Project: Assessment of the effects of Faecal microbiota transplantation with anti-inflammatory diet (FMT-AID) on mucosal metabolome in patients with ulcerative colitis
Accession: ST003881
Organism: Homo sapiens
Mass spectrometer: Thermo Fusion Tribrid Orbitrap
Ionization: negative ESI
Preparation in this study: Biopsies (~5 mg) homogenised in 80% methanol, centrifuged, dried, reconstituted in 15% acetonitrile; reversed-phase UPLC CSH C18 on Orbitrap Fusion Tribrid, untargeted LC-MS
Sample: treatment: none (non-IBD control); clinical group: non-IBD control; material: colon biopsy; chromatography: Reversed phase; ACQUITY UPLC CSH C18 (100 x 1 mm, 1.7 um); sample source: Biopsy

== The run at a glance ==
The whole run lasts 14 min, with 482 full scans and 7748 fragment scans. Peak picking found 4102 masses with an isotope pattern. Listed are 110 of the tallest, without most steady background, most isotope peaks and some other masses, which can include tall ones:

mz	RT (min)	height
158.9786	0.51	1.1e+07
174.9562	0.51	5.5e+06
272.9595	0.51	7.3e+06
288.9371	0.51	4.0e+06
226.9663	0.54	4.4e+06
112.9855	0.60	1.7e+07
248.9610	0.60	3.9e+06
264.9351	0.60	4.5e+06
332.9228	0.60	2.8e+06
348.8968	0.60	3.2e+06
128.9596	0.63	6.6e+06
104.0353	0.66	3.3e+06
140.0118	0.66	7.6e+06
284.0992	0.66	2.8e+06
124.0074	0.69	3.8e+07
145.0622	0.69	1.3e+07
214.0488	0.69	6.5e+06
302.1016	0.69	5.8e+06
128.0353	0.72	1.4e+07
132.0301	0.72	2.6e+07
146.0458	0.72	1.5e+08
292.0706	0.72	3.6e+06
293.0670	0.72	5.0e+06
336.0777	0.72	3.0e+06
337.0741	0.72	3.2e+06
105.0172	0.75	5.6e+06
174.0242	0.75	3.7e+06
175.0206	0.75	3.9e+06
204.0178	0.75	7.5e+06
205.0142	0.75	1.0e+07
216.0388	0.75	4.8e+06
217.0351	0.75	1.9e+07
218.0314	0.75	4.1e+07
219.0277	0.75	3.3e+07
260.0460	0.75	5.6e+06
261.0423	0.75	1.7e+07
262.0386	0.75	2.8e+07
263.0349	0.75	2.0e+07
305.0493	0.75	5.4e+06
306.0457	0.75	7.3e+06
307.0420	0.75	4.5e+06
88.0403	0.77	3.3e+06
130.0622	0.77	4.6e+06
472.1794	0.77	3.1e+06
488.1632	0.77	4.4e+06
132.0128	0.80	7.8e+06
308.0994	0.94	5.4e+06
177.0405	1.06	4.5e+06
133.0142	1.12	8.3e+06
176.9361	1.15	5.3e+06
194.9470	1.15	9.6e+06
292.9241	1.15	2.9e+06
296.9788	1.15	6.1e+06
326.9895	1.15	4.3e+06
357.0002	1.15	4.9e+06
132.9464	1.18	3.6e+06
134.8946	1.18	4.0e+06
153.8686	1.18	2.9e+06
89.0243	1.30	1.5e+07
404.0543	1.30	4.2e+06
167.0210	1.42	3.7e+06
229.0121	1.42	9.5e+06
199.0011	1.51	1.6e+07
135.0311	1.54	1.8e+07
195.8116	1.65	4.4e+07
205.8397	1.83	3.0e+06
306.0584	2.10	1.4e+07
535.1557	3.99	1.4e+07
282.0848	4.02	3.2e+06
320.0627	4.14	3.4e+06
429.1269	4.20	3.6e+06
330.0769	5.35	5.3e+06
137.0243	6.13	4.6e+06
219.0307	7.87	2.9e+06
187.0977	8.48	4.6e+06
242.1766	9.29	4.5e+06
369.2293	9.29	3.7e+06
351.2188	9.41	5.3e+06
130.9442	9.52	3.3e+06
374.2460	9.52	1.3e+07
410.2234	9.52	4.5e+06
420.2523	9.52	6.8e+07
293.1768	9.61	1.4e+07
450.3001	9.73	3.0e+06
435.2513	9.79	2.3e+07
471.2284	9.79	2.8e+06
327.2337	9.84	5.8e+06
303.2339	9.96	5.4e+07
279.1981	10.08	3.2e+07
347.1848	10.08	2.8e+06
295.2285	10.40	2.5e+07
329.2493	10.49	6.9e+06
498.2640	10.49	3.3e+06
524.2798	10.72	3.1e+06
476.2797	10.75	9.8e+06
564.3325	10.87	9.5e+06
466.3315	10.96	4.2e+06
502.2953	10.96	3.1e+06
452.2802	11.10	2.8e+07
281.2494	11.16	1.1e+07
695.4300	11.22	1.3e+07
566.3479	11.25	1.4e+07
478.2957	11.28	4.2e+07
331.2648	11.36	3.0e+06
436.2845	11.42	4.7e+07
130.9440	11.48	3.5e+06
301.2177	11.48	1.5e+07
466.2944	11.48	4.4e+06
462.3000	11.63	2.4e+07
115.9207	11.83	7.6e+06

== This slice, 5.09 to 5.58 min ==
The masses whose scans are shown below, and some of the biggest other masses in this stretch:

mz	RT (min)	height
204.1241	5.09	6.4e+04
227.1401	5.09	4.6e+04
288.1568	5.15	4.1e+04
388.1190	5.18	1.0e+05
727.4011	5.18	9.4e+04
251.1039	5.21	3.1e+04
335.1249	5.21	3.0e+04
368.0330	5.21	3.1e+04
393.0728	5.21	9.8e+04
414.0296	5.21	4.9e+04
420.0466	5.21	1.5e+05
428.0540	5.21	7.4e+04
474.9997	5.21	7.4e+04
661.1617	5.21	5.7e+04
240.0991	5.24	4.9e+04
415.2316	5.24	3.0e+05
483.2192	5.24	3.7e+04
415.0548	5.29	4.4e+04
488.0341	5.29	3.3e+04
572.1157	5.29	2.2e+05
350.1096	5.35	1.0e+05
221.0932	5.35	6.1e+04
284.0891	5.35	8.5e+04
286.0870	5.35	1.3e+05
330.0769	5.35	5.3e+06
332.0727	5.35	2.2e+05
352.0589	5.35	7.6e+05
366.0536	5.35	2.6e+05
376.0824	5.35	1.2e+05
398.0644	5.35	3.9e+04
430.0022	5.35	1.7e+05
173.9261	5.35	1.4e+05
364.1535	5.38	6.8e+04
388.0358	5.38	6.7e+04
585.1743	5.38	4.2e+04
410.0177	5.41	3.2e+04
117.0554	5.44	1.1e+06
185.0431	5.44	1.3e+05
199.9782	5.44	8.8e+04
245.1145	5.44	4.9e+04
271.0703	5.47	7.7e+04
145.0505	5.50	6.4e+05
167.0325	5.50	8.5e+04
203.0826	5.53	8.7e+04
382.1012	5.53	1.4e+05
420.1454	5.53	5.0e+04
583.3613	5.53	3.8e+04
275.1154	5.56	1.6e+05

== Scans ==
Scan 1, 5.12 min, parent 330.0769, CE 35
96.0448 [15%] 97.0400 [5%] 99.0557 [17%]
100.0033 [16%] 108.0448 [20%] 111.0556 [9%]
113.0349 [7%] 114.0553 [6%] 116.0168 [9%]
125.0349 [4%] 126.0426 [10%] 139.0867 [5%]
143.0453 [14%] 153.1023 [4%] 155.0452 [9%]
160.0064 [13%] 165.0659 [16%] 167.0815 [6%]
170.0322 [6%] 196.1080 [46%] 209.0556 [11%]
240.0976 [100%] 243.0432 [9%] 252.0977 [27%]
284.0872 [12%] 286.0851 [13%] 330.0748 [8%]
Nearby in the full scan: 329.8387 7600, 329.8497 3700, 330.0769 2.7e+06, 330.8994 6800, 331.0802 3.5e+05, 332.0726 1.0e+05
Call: The ion is C12H16N3O6S-. Likely class: Carboxylic acids and derivatives.

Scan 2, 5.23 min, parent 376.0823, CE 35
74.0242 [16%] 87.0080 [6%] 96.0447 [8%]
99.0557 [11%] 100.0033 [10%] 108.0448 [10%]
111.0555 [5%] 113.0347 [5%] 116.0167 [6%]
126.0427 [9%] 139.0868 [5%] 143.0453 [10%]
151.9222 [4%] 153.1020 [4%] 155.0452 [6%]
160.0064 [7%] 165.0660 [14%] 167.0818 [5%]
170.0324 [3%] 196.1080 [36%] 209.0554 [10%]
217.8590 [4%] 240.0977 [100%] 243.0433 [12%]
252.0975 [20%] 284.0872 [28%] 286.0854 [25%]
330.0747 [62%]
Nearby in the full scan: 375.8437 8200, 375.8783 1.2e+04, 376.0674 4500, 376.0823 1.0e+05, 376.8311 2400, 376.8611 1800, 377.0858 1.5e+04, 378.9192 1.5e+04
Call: Elutes with scan 1, and the two masses fit one molecule, C12H17N3O6S, as [M-H]- there and [M+HCOO]- here. The ion is then C13H18N3O8S-.

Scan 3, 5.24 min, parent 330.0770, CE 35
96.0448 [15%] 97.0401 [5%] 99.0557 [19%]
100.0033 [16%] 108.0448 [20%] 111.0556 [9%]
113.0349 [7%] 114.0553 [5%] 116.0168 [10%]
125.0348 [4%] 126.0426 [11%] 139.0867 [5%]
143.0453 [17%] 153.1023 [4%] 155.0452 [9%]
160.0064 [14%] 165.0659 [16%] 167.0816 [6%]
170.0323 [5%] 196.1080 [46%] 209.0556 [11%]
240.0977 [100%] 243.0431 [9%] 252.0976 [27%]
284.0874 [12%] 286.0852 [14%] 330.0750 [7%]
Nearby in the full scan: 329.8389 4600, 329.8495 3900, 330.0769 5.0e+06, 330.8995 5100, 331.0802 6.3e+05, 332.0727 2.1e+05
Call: Assigned product ions: 252.0976 C11H14N3O4-, 240.0977 C10H14N3O4-, 196.1080 C9H14N3O2-. The ion is C12H16N3O6S-. Likely class: Carboxylic acids and derivatives.

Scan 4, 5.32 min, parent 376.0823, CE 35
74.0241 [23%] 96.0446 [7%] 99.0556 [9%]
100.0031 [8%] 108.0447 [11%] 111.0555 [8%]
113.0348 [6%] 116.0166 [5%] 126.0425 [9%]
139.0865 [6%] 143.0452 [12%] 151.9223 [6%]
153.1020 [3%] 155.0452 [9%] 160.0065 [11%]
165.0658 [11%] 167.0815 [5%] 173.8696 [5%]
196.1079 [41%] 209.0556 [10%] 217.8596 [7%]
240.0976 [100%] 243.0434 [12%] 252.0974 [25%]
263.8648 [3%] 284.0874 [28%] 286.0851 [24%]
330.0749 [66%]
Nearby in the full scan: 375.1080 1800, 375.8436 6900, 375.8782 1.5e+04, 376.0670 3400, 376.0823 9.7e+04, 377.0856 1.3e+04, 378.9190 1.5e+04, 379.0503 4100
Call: Elutes with scan 1, and together they fit one molecule, C12H17N3O6S, as [M-H]- there and [M+HCOO]- here. So this ion is probably C13H18N3O8S-.

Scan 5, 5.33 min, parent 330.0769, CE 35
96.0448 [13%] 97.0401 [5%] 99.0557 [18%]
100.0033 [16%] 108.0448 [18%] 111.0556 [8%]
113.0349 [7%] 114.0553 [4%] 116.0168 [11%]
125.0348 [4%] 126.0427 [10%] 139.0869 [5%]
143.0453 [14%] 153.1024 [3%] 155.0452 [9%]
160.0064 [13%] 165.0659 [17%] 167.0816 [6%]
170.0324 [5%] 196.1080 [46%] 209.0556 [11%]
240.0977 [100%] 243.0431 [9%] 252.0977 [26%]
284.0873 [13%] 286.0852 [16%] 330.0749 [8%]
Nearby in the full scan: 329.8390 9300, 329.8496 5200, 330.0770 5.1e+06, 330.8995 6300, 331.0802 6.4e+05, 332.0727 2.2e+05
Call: Peaks explained: 252.0977 C11H14N3O4-, 240.0977 C10H14N3O4-, 196.1080 C9H14N3O2-, 165.0659 C8H9N2O2-, 108.0448 C6H6NO-, 99.0557 C4H7N2O-. The ion is C12H16N3O6S-.

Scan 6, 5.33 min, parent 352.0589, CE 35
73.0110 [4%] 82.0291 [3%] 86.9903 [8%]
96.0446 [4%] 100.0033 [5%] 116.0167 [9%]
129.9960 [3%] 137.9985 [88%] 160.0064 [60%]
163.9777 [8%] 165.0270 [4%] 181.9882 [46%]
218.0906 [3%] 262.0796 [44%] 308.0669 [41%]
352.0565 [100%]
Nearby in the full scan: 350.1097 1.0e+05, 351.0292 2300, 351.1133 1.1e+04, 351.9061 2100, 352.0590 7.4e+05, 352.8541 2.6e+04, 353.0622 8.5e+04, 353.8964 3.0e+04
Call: This mass peaks at the same time as that of scan 1, and together they fit one molecule, C12H17N3O6S, as [M-H]- there and [M+Na-2H]- here. That would make the ion C12H15N3NaO6S-.

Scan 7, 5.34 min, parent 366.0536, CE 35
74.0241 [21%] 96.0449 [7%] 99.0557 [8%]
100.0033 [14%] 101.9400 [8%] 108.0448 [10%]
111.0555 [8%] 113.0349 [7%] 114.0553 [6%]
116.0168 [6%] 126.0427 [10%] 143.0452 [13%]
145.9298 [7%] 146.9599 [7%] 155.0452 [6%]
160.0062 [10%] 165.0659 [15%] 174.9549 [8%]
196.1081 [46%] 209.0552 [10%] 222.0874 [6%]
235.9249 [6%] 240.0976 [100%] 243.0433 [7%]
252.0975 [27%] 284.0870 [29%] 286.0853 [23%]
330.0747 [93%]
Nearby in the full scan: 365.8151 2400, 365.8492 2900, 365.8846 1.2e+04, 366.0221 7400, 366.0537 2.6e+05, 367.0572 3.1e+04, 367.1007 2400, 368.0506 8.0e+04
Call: Comes out with scan 6, and together they fit one molecule, C12H17N3O6S, as [M+Na-2H]- there and [M+Cl]- here. So this ion is probably C12H17ClN3O6S-.

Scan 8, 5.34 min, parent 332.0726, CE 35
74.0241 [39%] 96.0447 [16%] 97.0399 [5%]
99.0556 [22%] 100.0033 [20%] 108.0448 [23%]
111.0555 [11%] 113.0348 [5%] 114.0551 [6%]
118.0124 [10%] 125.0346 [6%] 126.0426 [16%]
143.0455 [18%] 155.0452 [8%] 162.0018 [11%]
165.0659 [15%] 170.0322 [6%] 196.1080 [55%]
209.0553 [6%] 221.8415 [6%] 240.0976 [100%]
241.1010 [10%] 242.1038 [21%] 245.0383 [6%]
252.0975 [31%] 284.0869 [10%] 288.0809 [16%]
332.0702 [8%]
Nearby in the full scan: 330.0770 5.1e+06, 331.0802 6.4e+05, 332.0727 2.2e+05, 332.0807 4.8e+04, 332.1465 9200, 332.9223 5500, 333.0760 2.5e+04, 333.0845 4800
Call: Mass differences fit CO2 to 288.0809.

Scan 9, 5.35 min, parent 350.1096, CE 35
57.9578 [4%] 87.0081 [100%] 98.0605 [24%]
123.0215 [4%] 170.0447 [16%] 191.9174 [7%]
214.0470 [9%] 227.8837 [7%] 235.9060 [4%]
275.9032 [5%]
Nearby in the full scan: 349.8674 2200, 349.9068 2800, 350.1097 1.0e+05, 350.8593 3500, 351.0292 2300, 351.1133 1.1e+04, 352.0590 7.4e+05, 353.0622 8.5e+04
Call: Likely formula C13H21NO10 ([M-H]-, ion C13H20NO10-). Likely class: Organooxygen compounds.
Ranked candidates for C13H21NO10 [M-H]-: N-Acetyl-9-O-acetylneuraminic acid, CC(=O)NC1C(O)CC(O)(C(=O)O)OC1C(O)C(O)COC(C)=O, p=0.49 | 7-O-Acetyl-N-acetylneuraminic acid, CC(=O)NC1C(O)CC(O)(C(=O)O)OC1C(OC(C)=O)C(O)CO, p=0.11 | CC(=O)NC1C(OC(C)=O)CC(O)(C(=O)O)OC1C(O)C(O)CO, p=0.06 | CC(=O)NC1C(O)CC(O)(C(=O)O)OC1C(O)C(CO)OC(C)=O, p=0.04 | something else, p=0.30

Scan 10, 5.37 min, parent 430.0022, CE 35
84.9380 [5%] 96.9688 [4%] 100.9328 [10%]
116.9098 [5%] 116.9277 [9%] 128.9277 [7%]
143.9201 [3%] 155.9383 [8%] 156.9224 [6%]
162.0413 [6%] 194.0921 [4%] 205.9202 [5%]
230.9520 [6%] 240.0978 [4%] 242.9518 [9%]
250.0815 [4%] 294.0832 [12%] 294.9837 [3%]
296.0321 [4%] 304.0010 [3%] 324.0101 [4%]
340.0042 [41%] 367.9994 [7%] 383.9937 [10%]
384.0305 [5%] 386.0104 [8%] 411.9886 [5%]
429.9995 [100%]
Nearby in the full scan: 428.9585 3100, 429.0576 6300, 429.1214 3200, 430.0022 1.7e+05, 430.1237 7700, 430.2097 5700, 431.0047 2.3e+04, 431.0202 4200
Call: Mass differences fit H2O to 411.9886, CO2 to 386.0104, CH2O2 to 383.9937.

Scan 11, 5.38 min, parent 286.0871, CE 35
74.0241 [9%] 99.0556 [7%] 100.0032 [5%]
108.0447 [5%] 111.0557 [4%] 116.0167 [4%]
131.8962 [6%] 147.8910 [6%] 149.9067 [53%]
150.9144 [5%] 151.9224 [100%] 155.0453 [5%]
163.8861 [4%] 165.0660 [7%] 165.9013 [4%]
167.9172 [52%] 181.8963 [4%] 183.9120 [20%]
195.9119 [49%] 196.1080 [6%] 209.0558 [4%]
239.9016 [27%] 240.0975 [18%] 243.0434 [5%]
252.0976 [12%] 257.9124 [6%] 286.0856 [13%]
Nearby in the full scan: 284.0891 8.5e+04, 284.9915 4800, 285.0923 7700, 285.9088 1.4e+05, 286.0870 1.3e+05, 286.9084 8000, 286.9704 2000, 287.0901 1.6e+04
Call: Unassigned. The spectrum may be mixed.

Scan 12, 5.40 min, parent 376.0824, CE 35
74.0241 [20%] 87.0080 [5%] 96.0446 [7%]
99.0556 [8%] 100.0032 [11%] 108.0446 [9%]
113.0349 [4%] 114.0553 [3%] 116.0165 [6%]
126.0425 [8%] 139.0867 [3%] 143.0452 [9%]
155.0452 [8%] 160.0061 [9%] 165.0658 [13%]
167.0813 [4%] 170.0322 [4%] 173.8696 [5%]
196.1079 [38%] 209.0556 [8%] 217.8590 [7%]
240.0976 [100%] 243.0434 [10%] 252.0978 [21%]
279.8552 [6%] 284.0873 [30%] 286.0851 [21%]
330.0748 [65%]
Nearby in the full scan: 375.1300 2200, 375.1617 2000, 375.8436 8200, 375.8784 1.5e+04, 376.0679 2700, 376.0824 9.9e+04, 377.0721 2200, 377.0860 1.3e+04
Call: Comes out with scan 6, and the two masses fit one molecule, C12H17N3O6S, as [M+Na-2H]- there and [M+HCOO]- here. So this ion is probably C13H18N3O8S-.

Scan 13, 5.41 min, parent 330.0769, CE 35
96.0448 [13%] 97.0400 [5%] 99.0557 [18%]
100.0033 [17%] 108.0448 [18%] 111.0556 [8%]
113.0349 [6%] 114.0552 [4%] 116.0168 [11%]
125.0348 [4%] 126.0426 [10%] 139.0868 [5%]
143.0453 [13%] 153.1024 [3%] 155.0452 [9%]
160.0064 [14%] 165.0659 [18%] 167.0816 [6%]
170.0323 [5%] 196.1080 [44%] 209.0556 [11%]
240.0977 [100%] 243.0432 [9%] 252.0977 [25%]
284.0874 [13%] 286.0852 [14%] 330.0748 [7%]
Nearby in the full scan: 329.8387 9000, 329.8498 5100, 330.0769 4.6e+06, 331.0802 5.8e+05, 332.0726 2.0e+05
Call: Appears at about the same time as scan 6, and the two masses fit one molecule, C12H17N3O6S, as [M+Na-2H]- there and [M-H]- here. The ion is then C12H16N3O6S-.

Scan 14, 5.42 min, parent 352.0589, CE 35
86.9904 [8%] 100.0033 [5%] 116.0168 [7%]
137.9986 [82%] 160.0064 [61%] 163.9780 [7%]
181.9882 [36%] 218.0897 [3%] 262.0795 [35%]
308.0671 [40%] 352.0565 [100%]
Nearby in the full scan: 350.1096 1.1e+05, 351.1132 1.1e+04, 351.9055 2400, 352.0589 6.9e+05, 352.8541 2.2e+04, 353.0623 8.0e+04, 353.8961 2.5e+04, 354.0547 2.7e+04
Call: This mass peaks at the same time as that of scan 1, and the two masses fit one molecule, C12H17N3O6S, as [M-H]- there and [M+Na-2H]- here. So this ion is probably C12H15N3NaO6S-.

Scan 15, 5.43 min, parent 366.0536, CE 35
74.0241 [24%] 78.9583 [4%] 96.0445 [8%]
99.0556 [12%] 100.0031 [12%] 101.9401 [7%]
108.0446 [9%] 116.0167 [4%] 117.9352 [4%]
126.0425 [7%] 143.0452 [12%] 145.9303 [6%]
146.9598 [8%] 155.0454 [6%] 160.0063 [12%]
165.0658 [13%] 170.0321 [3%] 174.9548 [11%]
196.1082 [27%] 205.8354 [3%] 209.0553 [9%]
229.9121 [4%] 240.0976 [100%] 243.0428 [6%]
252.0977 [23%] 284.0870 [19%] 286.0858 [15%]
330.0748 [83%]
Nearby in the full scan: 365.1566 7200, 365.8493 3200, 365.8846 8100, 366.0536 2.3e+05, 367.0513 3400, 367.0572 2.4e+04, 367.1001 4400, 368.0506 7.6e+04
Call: Comes out with scan 6, and the two masses fit one molecule, C12H17N3O6S, as [M+Na-2H]- there and [M+Cl]- here. The ion is then C12H17ClN3O6S-.

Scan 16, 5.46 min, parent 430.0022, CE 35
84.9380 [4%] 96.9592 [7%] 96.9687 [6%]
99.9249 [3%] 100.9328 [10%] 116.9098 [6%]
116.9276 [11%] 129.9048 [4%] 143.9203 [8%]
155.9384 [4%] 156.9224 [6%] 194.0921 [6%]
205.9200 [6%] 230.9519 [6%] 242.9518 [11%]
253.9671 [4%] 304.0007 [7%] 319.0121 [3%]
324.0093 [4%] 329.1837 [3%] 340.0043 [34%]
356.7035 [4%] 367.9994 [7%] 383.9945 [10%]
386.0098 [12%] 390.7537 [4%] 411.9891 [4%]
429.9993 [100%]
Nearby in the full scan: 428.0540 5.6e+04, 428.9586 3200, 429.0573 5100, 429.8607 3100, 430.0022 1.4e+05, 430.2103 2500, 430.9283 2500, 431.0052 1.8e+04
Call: Mass differences fit H2O to 411.9891, CO2 to 386.0098, CH2O2 to 383.9945, C6H8O6 to 253.9671.

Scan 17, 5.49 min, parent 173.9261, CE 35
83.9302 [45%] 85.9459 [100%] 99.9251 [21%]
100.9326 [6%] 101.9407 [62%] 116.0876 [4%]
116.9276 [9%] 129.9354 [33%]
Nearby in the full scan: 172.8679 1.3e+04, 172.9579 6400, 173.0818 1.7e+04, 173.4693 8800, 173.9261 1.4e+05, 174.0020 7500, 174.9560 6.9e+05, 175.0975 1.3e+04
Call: Reads as inorganic or metal-containing ion.

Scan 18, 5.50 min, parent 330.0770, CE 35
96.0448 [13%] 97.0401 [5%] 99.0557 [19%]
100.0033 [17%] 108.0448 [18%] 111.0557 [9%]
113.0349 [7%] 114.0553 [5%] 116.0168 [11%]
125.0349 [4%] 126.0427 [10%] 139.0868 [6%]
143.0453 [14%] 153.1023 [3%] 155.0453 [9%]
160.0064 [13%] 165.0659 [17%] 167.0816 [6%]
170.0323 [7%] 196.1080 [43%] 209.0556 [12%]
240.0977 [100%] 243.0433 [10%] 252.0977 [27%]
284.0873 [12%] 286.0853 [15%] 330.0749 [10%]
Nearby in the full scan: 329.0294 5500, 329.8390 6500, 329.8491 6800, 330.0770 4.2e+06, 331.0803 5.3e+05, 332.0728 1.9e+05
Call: Comes out with scan 6, and the two masses fit one molecule, C12H17N3O6S, as [M+Na-2H]- there and [M-H]- here. The ion is then C12H16N3O6S-.

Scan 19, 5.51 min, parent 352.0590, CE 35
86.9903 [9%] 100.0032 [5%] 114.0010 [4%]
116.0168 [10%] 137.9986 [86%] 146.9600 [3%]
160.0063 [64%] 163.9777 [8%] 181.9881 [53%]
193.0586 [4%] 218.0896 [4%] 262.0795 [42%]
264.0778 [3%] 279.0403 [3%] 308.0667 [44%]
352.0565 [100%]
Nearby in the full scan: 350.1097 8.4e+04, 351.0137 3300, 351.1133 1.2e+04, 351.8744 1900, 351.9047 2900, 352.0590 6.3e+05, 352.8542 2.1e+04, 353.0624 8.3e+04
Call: This mass peaks at the same time as that of scan 1, and the two masses fit one molecule, C12H17N3O6S, as [M-H]- there and [M+Na-2H]- here. That would make the ion C12H15N3NaO6S-.

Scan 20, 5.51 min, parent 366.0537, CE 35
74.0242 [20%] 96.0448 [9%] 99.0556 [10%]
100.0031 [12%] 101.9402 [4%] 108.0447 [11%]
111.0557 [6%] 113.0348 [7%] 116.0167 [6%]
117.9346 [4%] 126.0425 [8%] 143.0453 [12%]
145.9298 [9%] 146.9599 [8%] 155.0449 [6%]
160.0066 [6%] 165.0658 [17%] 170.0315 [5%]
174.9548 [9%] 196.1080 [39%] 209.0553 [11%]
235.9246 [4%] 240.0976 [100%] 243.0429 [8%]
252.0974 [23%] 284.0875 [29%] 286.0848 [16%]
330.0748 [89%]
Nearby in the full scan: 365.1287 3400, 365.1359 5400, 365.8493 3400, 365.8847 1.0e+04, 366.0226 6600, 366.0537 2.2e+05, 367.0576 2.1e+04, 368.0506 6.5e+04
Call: Appears at about the same time as scan 6, and together they fit one molecule, C12H17N3O6S, as [M+Na-2H]- there and [M+Cl]- here. The ion is then C12H17ClN3O6S-.

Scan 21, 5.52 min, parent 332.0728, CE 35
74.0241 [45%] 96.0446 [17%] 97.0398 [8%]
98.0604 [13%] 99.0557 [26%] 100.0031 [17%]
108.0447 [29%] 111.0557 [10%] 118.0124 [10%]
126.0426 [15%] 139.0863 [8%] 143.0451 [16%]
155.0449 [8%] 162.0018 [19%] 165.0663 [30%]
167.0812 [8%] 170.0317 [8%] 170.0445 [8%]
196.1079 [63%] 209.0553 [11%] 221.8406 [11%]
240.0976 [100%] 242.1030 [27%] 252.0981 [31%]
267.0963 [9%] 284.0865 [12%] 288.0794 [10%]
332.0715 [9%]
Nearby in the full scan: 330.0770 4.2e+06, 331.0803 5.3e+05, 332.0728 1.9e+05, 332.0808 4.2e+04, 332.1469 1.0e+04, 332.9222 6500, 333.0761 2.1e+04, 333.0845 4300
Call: Mass differences fit CO2 to 288.0794. Candidate ion formulas, none certain: C11H14N3O9- 0.13.

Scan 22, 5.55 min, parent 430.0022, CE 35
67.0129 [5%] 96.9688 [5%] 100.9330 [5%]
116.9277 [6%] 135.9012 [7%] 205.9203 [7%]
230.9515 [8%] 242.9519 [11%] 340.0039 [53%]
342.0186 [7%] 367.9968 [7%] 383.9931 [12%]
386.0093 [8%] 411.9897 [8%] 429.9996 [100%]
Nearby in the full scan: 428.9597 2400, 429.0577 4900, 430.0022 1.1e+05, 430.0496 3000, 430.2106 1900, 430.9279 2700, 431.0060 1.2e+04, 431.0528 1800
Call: Mass differences fit H2O to 411.9897, CO2 to 386.0093, CH2O2 to 383.9931.

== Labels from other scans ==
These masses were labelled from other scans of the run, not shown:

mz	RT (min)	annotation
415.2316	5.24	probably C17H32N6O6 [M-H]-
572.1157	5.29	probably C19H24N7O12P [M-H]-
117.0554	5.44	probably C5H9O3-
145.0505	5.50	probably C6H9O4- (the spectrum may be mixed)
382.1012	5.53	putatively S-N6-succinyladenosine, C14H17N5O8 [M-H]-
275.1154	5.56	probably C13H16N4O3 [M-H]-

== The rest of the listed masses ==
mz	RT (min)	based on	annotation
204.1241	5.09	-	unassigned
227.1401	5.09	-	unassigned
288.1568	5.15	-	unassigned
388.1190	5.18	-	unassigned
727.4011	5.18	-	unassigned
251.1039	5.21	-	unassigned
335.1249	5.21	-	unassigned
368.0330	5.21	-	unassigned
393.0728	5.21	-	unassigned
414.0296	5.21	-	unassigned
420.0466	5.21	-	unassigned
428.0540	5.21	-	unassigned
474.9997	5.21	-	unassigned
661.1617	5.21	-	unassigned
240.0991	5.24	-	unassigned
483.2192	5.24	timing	probably [M-H+HCOONa]- of the molecule that gives 415.2316 (C17H32N6O6)
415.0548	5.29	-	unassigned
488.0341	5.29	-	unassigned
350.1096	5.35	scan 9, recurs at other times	probably C13H21NO10 [M-H]- (perhaps background, or a peak's tail)
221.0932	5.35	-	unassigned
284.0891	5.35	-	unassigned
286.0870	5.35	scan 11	unassigned
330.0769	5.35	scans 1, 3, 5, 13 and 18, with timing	probably [M-H]- of the molecule that gives 352.0589 (C12H17N3O6S)
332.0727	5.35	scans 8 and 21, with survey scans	probably an isotope peak of 330.0769
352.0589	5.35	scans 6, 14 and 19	probably C12H17N3O6S [M+Na-2H]-
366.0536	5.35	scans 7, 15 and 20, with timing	probably [M+Cl]- of the molecule that gives 352.0589 (C12H17N3O6S)
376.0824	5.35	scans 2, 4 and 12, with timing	probably [M+HCOO]- of the molecule that gives 352.0589 (C12H17N3O6S)
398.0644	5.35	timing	probably [M-H+HCOONa]- of the molecule that gives 352.0589 (C12H17N3O6S)
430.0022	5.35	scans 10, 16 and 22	unassigned
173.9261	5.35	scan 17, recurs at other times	probably an inorganic or metal-containing ion (perhaps background, or a peak's tail)
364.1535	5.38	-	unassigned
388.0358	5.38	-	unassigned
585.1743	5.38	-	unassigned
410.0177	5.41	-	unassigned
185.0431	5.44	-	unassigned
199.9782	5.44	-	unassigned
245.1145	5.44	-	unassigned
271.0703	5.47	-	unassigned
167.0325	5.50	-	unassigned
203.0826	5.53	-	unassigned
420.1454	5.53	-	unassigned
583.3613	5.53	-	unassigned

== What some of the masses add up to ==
- At 5.24 min, 2 masses probably come from one molecule, C17H32N6O6: 415.2316 [M-H]- and 483.2192 [M-H+HCOONa]-.
- At 5.35 min, 5 masses probably come from one molecule, C12H17N3O6S: 352.0589 [M+Na-2H]-, 330.0769 [M-H]-, 376.0824 [M+HCOO]-, 366.0536 [M+Cl]- and 398.0644 [M-H+HCOONa]-.